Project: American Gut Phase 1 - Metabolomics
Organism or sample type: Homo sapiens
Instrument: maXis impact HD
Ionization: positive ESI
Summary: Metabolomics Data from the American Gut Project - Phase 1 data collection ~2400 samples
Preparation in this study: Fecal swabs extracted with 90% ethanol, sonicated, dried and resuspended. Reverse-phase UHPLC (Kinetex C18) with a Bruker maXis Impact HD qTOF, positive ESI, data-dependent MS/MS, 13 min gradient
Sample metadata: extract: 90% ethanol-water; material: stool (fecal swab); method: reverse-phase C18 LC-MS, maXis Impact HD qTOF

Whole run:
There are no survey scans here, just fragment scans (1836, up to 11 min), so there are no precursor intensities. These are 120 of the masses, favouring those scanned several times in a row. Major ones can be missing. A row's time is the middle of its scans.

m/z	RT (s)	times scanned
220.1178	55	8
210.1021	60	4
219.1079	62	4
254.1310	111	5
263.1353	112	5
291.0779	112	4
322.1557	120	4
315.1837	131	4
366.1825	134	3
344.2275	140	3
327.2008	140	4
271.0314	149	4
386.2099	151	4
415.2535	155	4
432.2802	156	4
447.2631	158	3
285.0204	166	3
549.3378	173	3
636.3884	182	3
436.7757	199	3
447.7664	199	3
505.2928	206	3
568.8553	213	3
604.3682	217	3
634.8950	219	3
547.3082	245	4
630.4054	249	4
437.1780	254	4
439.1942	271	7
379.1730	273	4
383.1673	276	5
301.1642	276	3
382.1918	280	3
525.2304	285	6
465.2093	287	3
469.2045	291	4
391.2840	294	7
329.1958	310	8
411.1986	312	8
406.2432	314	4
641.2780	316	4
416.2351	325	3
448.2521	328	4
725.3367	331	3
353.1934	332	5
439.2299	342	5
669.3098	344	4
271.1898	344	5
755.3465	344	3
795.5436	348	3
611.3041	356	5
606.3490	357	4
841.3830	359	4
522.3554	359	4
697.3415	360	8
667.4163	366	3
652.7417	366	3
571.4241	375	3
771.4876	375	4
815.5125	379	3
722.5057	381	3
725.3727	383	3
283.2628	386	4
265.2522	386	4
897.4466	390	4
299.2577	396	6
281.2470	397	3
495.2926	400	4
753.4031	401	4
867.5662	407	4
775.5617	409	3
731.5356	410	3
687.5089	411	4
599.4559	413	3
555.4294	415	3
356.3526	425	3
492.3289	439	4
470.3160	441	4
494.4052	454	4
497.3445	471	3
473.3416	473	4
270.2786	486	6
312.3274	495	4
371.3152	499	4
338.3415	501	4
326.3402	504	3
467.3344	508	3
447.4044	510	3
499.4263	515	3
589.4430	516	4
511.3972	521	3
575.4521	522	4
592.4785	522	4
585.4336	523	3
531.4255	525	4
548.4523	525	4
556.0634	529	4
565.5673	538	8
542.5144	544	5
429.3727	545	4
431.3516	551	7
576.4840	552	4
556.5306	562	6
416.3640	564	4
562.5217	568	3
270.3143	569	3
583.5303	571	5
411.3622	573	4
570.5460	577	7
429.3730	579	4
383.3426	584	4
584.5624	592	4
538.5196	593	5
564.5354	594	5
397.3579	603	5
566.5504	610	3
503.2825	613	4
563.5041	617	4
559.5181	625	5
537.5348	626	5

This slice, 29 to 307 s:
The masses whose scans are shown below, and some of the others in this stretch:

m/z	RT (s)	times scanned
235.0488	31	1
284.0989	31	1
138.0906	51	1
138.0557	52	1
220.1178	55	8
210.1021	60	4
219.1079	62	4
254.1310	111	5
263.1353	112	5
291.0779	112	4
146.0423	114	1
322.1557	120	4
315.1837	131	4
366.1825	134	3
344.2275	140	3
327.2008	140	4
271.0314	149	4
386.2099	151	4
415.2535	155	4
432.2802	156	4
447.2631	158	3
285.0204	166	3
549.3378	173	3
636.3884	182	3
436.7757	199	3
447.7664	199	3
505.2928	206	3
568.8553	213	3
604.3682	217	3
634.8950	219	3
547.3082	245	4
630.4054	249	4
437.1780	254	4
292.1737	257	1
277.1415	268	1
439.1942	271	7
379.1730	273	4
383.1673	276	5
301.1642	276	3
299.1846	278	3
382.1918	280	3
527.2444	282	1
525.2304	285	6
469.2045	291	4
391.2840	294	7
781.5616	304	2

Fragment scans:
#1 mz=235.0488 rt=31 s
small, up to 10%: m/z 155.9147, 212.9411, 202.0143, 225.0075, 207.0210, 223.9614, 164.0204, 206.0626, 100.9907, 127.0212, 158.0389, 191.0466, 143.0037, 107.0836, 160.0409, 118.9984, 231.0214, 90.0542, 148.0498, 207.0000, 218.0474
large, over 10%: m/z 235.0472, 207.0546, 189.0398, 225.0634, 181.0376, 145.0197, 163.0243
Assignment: Likely metal adduct ion. A better scan would help confirm this. Estimated probability 0.88.

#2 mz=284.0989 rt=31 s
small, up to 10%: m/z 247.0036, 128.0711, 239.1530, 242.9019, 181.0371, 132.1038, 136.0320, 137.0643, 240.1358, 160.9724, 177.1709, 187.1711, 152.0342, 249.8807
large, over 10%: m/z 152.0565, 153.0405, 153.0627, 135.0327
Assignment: Ion C10H14N5O5+, likely [M+H]+ of C10H13N5O5; structure open. A better scan would help confirm this. Estimated probability 0.93.
Structure candidates for C10H13N5O5 [M+H]+, most likely first: Guanosine, Nc1nc2c(ncn2C2OC(CO)C(O)C2O)c(=O)[nH]1 (0.39); other (0.61)
Annotated peaks: 128.0711 C6H10NO2+; 152.0565 C5H6N5O+; 153.0405 C5H5N4O2+

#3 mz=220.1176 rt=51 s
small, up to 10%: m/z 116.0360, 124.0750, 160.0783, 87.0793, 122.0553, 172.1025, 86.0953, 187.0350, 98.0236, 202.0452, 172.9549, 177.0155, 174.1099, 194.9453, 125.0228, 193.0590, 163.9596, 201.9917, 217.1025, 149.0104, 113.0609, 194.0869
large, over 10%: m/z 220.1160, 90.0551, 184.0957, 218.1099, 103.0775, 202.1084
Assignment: Losses from the precursor: H2O to 202.1084, 2 H2O to 184.0957. Low-mass fragments fit 90.0551 C3H8NO2+.

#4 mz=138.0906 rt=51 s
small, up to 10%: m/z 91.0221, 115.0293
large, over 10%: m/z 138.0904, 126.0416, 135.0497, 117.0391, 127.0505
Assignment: Tentative composition C8H12NO+. A better scan would help confirm this.

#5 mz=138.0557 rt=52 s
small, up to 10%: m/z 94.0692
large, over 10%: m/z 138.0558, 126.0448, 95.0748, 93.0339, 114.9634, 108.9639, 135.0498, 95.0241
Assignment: Tentative composition C7H8NO2+. A better scan would help confirm this.

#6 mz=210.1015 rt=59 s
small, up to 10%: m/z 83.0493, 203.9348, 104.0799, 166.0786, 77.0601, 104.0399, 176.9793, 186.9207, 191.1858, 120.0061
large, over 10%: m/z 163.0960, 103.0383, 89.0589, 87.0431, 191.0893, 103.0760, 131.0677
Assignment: Low-mass fragments fit 103.0760 C5H11O2+, 89.0589 C4H9O2+, 77.0601 C3H9O2+. Possible markers: 89.0589 (polyethylene glycol unit).

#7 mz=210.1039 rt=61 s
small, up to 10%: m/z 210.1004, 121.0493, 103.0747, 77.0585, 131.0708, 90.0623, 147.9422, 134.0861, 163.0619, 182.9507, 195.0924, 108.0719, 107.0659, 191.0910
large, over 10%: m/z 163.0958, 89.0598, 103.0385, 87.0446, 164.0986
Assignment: Unassigned.

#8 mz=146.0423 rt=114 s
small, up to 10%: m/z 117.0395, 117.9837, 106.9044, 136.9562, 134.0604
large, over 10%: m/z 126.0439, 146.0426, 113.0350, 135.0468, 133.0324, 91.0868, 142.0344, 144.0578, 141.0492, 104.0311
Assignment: Losses from the precursor: C2H2O to 104.0311.

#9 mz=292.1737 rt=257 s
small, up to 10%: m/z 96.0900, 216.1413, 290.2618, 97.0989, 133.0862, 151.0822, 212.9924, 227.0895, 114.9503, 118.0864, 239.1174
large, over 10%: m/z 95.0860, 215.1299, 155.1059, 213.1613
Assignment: Ion C13H26NO6+, likely [M+NH4]+ of C13H22O6; structure open. Another ion of the same compound would help confirm this. Estimated probability 0.80.
Annotated peaks: 95.0860 C7H11+; 155.1059 C9H15O2+

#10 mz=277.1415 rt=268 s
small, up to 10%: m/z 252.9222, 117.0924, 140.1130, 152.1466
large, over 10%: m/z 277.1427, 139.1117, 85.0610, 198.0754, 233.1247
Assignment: Tentative composition C14H22NaO4+. Another ion of the same compound would help confirm this.

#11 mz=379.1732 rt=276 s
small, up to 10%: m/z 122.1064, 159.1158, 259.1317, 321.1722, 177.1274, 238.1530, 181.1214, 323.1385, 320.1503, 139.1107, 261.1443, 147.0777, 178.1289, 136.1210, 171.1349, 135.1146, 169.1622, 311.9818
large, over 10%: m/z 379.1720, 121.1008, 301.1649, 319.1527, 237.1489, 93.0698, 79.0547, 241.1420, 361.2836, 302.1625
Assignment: Ion C18H28NaO7+, likely [M+Na]+ of C18H28O7; structure open. Estimated probability 0.96.
Annotated peaks: 79.0547 C6H7+; 93.0698 C7H9+; 121.1008 C9H13+; 147.0777 C8H12NaO+; 177.1274 C12H17O+; 181.1214 C11H17O2+; 237.1489 C14H21O3+; 301.1649 C15H25O6+; 319.1527 C16H24NaO5+; 379.1720 C18H28NaO7+ (precursor)

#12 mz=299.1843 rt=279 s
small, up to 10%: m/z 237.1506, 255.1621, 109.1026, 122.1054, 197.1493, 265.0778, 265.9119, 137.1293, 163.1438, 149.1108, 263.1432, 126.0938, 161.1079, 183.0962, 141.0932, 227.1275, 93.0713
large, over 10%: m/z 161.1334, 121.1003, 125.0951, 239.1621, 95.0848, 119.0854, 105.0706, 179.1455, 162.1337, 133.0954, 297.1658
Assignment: Composition C16H27O5+; not identified further. Estimated probability 0.97.
Structure candidates for C16H26O5 [M+H]+, most likely first: Artemether, COC1OC2OC3(C)CCC4C(C)CCC(C1C)C24OO3 (0.35); COC1OC(OC(C)=O)C23OCCC2C(C)CCC3C1C (0.17); CC(=O)OCCCC(=O)C1(C)CC(OC(C)=O)CC1(C)C (0.13); other (0.35)
Annotated peaks: 95.0848 C7H11+; 105.0706 C8H9+; 119.0854 C9H11+; 121.1003 C9H13+; 125.0951 C8H13O+; 161.1334 C12H17+; 227.1275 C12H19O4+

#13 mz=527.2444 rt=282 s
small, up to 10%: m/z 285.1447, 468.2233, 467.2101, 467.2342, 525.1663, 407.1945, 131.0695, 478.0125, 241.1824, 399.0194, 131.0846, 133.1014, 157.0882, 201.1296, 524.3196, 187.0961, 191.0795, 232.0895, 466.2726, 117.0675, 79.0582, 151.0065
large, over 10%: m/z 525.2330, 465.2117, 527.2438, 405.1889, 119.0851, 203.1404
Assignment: Losses from the precursor: C12H20O10 to 203.1404. Low-mass fragments fit 119.0851 C9H11+.

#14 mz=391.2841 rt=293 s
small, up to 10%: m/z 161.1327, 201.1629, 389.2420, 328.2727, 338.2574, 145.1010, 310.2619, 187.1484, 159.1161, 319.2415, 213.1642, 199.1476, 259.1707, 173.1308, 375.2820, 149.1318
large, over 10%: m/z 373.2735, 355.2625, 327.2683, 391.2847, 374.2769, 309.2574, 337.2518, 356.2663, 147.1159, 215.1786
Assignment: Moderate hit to 12-Ketolithocholic acid, CC(CCC(=O)O)C1CCC2C3CCC4CC(O)CCC4(C)C3CC(=O)C12C; C24H38O4 as [M+H]+. The formula is firmer than the structure.
Annotated peaks: 145.1010 C11H13+; 147.1159 C11H15+; 149.1318 C11H17+; 159.1161 C12H15+; 161.1327 C12H17+; 187.1484 C14H19+; 199.1476 C15H19+; 201.1629 C15H21+; 213.1642 C16H21+; 215.1786 C16H23+; 259.1707 C17H23O2+; 309.2574 C23H33+; 319.2415 C24H31+; 327.2683 C23H35O+; 337.2518 C24H33O+; 355.2625 C24H35O2+; 373.2735 C24H37O3+; 391.2847 C24H39O4+ (precursor)

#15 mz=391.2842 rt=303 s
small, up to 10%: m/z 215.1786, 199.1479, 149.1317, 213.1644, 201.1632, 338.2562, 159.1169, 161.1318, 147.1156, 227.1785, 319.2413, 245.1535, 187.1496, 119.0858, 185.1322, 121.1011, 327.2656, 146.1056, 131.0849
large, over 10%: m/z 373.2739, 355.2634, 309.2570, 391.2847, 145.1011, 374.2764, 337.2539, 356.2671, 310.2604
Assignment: Level 3: C24H38O4 | [M+H]+ | 12-Ketolithocholic acid or isomer | CC(CCC(=O)O)C1CCC2C3CCC4CC(O)CCC4(C)C3CC(=O)C12C.
Annotated peaks: 145.1011 C11H13+; 149.1317 C11H17+; 161.1318 C12H17+; 199.1479 C15H19+; 201.1632 C15H21+; 213.1644 C16H21+; 215.1786 C16H23+; 227.1785 C17H23+; 245.1535 C16H21O2+; 309.2570 C23H33+; 319.2413 C24H31+; 337.2539 C24H33O+; 355.2634 C24H35O2+; 373.2739 C24H37O3+; 391.2847 C24H39O4+ (precursor)

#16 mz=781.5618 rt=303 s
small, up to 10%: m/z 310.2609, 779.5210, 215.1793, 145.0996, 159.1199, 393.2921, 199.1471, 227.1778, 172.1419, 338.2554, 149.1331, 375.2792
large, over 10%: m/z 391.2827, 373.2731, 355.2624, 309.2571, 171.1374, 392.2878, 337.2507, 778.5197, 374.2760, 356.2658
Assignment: Composition C48H77O8+; not identified further. Estimated probability 1.00.
Annotated peaks: 171.1374 C10H19O2+; 215.1793 C16H23+; 309.2571 C23H33+; 337.2507 C24H33O+; 355.2624 C24H35O2+; 373.2731 C24H37O3+; 391.2827 C24H39O4+

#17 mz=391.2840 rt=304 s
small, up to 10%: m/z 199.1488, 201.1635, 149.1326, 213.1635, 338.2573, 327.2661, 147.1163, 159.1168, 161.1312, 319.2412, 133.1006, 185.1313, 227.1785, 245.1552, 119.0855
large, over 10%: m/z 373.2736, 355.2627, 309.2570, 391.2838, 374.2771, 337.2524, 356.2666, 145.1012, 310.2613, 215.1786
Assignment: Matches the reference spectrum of 12-Ketolithocholic acid. Formula C24H38O4, ion [M+H]+, structure CC(CCC(=O)O)C1CCC2C3CCC4CC(O)CCC4(C)C3CC(=O)C12C.
Annotated peaks: 145.1012 C11H13+; 149.1326 C11H17+; 199.1488 C15H19+; 201.1635 C15H21+; 213.1635 C16H21+; 215.1786 C16H23+; 227.1785 C17H23+; 245.1552 C16H21O2+; 309.2570 C23H33+; 319.2412 C24H31+; 337.2524 C24H33O+; 355.2627 C24H35O2+; 373.2736 C24H37O3+; 391.2838 C24H39O4+ (precursor)

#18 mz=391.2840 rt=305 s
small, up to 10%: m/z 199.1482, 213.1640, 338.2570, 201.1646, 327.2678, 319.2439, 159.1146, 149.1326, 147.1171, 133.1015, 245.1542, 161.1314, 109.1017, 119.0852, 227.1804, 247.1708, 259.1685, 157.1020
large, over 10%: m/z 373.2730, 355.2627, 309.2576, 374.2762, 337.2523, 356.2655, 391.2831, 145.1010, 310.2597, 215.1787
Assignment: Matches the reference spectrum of 12-Ketolithocholic acid. Formula C24H38O4, ion [M+H]+, structure CC(CCC(=O)O)C1CCC2C3CCC4CC(O)CCC4(C)C3CC(=O)C12C.
Annotated peaks: 145.1010 C11H13+; 149.1326 C11H17+; 199.1482 C15H19+; 201.1646 C15H21+; 213.1640 C16H21+; 215.1787 C16H23+; 227.1804 C17H23+; 245.1542 C16H21O2+; 247.1708 C16H23O2+; 259.1685 C17H23O2+; 309.2576 C23H33+; 319.2439 C24H31+; 327.2678 C23H35O+; 337.2523 C24H33O+; 355.2627 C24H35O2+; 373.2730 C24H37O3+; 391.2831 C24H39O4+ (precursor)

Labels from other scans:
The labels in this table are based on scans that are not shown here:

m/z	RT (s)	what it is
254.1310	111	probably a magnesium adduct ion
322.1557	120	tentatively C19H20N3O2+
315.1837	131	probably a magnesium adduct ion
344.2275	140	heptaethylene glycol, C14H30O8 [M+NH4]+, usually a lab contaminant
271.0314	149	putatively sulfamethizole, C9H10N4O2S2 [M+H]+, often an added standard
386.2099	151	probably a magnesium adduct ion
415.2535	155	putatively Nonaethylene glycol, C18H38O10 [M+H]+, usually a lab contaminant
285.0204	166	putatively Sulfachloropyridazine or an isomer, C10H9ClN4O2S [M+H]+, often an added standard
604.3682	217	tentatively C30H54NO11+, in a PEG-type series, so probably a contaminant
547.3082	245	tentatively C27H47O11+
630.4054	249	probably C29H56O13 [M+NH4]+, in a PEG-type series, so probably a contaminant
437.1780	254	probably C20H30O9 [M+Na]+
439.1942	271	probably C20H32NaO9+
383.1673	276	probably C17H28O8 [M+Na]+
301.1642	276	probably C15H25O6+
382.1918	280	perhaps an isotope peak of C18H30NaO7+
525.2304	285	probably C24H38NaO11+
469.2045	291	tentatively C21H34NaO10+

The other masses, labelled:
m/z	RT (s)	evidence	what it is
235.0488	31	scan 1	probably a metal adduct ion
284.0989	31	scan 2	probably C10H13N5O5 [M+H]+
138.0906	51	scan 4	tentatively C8H12NO+
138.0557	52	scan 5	tentatively C7H8NO2+
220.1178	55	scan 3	unassigned
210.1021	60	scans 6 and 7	unassigned
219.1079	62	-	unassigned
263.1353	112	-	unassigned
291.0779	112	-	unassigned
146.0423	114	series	probably a PEG-type polymer or detergent, in a series 44.026 Da apart in neutral mass
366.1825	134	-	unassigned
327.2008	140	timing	probably [M+H]+ of the molecule that gives 344.2275 (heptaethylene glycol), usually a lab contaminant
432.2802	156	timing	probably [M+NH4]+ of the molecule that gives 415.2535 (putatively Nonaethylene glycol), usually a lab contaminant
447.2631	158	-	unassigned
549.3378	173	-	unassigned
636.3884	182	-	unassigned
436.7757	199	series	probably a PEG-type polymer or detergent, in a series 44.026 Da apart in neutral mass
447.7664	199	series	probably a PEG-type polymer or detergent, in a series 44.026 Da apart in neutral mass
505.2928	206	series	probably a PEG-type polymer or detergent, in a series 44.026 Da apart in neutral mass
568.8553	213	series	probably a PEG-type polymer or detergent, in a series 44.026 Da apart in neutral mass
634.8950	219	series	probably a PEG-type polymer or detergent, in a series 44.026 Da apart in neutral mass
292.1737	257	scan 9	probably C13H22O6 [M+NH4]+
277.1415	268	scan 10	tentatively C14H22NaO4+
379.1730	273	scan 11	probably C18H28O7 [M+Na]+
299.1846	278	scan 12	C16H27O5+
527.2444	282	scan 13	unassigned
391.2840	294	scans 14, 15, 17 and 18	putatively 12-Ketolithocholic acid, C24H38O4 [M+H]+
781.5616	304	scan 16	C48H77O8+

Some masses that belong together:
- At 140 s, 2 masses probably come from one molecule, heptaethylene glycol (C14H30O8), usually a lab contaminant: 344.2275 [M+NH4]+ and 327.2008 [M+H]+.
- At 155 s, 2 masses probably come from one molecule, putatively Nonaethylene glycol (C18H38O10), usually a lab contaminant: 415.2535 [M+H]+ and 432.2802 [M+NH4]+.